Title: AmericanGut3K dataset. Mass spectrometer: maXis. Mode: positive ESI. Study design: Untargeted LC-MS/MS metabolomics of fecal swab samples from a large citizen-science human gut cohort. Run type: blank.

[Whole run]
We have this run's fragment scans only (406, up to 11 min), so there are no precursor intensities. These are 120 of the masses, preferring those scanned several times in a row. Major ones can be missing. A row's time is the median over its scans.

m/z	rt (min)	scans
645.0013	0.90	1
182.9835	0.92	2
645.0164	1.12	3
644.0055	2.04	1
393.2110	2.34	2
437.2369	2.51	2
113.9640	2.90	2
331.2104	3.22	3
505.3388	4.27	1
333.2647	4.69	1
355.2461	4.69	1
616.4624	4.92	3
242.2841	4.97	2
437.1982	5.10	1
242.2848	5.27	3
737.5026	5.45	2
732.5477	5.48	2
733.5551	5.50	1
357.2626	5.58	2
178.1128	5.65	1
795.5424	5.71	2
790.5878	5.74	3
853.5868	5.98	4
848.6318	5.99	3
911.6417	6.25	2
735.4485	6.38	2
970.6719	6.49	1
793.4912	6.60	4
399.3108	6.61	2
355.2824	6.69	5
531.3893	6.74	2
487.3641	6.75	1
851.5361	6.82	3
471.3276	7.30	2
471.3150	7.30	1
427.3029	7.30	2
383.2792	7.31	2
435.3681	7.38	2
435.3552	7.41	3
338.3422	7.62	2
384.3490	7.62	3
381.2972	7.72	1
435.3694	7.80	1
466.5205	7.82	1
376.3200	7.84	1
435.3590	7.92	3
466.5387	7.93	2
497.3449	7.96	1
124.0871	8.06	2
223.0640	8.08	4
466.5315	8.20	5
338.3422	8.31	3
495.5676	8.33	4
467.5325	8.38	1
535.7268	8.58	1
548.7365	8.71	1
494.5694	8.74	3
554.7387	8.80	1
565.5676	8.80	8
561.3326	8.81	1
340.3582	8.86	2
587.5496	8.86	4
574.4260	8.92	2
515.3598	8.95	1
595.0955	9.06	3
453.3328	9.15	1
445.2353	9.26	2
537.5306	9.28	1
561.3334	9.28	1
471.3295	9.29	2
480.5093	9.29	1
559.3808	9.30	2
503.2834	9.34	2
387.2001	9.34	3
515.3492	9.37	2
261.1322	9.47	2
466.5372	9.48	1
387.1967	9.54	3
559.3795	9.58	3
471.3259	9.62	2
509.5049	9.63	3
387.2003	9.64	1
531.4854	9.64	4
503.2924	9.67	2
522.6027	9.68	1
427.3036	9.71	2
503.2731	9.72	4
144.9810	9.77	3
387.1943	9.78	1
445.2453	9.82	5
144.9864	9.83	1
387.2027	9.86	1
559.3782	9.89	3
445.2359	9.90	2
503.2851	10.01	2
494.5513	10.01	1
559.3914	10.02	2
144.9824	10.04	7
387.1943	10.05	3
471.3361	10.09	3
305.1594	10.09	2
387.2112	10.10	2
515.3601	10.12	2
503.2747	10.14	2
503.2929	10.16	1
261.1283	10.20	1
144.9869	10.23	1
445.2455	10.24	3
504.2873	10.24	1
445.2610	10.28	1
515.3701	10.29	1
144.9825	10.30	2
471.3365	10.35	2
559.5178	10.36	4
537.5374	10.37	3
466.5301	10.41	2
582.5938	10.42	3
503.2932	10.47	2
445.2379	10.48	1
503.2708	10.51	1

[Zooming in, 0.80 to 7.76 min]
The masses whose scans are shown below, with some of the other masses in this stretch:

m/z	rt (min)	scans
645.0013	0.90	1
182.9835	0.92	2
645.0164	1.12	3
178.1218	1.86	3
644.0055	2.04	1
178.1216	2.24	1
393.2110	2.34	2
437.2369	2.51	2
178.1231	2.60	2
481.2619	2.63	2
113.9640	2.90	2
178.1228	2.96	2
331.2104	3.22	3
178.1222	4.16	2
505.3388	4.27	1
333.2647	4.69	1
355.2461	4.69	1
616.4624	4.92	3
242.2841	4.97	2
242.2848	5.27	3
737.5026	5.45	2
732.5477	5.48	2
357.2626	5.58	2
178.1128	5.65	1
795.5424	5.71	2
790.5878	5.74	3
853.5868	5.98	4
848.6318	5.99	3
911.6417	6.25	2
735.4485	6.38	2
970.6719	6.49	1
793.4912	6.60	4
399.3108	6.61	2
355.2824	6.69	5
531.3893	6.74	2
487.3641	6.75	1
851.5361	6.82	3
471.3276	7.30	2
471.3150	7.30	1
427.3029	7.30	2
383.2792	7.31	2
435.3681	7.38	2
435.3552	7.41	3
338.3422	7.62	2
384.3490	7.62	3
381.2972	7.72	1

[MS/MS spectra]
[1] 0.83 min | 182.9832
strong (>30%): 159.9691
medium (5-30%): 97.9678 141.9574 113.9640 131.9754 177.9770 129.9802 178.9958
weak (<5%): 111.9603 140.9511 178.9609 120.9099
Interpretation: Reads as inorganic or metal-containing ion. Confidence 0.80.

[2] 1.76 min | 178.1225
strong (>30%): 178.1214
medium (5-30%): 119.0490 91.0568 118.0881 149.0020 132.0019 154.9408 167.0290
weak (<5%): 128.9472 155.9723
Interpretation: The ion is C11H16NO+.

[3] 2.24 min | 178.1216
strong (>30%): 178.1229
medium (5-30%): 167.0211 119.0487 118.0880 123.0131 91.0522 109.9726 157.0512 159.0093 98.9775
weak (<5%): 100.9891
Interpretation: The ion is C11H16NO+. This scan alone may not settle the call.

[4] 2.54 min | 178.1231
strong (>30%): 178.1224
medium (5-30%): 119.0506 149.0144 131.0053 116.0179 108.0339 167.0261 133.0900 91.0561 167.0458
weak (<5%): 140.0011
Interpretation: Best ion formula, uncertain: C11H16NO+.

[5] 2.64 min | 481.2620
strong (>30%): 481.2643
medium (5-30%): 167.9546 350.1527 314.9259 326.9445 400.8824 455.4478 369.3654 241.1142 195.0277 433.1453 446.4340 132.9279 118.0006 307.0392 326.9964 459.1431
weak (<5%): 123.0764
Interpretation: The ion is C20H42NaO11+. Another ion of the same compound would help confirm this.

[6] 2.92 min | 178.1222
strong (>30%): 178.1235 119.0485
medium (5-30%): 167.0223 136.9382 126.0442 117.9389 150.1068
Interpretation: Best ion formula, uncertain: C11H16NO+. Confidence 0.88.
Assigned peaks: 178.1235: C11H16NO+ (precursor); 119.0485: C8H7O+ (C3H9N lost)

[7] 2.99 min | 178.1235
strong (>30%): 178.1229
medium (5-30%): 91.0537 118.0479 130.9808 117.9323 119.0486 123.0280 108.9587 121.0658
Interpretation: The ion is C11H16NO+. This scan alone may not settle the call.

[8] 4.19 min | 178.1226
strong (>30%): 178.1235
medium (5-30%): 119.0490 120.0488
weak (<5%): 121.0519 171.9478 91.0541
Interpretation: The ion is C11H16NO+.

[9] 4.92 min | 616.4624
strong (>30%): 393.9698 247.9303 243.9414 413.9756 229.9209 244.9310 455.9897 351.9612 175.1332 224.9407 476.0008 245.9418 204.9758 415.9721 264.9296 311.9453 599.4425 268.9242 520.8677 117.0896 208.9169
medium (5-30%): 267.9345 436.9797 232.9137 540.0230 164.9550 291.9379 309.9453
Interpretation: Best ion formula, uncertain: C30H66NO11+. This scan alone may not settle the call. Much of the strong signal is not assigned to this ion.

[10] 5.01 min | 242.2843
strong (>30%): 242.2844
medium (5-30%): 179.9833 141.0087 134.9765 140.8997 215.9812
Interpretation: The ion is C16H36N+.

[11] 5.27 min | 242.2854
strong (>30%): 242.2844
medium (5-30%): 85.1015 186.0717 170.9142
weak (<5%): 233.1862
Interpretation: Best ion formula, uncertain: C16H36N+.

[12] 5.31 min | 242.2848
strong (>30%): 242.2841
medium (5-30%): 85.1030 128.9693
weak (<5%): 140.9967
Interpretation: The ion is C16H36N+.

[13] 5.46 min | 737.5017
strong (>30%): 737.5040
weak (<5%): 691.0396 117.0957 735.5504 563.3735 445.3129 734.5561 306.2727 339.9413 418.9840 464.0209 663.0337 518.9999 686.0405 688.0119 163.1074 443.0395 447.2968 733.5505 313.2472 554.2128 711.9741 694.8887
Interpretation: Best ion formula, uncertain: C36H74NaO13+. Another ion of the same compound would help confirm this.

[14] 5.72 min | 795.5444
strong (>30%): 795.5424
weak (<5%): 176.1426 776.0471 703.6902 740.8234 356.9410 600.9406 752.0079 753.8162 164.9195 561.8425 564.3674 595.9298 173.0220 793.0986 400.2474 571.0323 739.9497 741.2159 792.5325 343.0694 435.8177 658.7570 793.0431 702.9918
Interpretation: Best ion formula, uncertain: C39H80NaO14+. Another ion of the same compound would help confirm this.

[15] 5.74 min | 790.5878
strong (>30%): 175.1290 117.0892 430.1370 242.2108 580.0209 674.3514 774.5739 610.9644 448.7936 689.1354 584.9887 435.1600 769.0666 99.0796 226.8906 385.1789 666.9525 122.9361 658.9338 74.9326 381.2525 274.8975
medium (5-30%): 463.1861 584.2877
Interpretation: Best ion formula, uncertain: C39H84NO14+. This scan alone may not settle the call. Much of the strong signal is not assigned to this ion.

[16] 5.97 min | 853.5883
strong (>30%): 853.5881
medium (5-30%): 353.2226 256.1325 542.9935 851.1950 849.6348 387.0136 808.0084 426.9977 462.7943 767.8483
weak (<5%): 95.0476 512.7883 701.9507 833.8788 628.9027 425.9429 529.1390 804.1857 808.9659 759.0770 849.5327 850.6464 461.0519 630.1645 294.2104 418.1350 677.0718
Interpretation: Best ion formula, uncertain: C42H86NaO15+. Another ion of the same compound would help confirm this.

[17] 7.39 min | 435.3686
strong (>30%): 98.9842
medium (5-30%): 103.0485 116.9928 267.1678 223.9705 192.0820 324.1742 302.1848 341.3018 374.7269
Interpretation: Best ion formula, uncertain: C24H51O6+. This scan alone may not settle the call. Much of the strong signal is not assigned to this ion.

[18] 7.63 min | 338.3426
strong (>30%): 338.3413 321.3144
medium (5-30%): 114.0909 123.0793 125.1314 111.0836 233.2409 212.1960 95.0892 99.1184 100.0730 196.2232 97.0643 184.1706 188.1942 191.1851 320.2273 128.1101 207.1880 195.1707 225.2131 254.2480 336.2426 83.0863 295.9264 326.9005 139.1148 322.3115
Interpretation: C22H44NO+; most likely C22H43NO as [M+H]+. No structure assigned.

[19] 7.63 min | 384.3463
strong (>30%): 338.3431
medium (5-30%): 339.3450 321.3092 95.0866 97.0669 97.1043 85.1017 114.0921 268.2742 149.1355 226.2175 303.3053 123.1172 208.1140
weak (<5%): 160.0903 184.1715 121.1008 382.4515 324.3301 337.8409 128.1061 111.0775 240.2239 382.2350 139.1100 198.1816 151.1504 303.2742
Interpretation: C23H46NO3+; most likely C23H45NO3 as [M+H]+. No structure assigned. Confidence 0.73.
Assigned peaks: 338.3431: C22H44NO+ (CH2O2 lost); 303.3053: C22H39+; 226.2175: C14H28NO+; 123.1172: C9H15+; 121.1008: C9H13+; 114.0921: C6H12NO+; 85.1017: C6H13+

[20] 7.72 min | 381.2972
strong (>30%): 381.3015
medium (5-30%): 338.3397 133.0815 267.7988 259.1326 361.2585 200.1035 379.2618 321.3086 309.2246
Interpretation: Best ion formula, uncertain: C23H41O4+. This scan alone may not settle the call.

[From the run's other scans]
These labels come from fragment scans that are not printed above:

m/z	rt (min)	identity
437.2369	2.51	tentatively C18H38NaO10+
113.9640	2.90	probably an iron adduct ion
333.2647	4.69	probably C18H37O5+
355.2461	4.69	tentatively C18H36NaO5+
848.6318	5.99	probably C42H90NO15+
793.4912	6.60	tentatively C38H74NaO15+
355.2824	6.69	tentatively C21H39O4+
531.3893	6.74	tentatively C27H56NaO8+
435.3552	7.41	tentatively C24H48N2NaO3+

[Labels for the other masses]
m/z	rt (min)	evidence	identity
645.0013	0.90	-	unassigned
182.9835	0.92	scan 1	probably an inorganic or metal-containing ion
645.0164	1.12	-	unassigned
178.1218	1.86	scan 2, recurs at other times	probably C11H16NO+ (perhaps background, or a peak's tail)
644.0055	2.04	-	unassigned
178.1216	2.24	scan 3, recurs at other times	probably C11H16NO+ (perhaps background, or a peak's tail)
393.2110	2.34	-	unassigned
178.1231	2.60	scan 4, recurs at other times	tentatively C11H16NO+ (perhaps background, or a peak's tail)
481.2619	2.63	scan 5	probably C20H42NaO11+
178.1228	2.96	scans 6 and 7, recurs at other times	tentatively C11H16NO+ (perhaps background, or a peak's tail)
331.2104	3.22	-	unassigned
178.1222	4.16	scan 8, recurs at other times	probably C11H16NO+ (perhaps background, or a peak's tail)
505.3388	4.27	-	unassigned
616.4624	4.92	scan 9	tentatively C30H66NO11+ (the spectrum may be mixed)
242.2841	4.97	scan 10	probably C16H36N+
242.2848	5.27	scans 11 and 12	tentatively C16H36N+
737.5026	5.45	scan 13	tentatively C36H74NaO13+
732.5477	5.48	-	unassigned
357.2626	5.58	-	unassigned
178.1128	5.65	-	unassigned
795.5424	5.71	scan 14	tentatively C39H80NaO14+
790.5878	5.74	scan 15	tentatively C39H84NO14+ (the spectrum may be mixed)
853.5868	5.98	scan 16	tentatively C42H86NaO15+
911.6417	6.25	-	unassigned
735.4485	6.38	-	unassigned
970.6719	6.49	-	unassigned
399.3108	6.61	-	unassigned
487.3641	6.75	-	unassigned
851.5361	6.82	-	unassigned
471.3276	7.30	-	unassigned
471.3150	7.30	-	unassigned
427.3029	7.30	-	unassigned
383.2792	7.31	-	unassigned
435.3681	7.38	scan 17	tentatively C24H51O6+ (the spectrum may be mixed)
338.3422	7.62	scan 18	probably C22H43NO [M+H]+
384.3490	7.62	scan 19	probably C23H45NO3 [M+H]+
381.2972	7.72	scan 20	tentatively C23H41O4+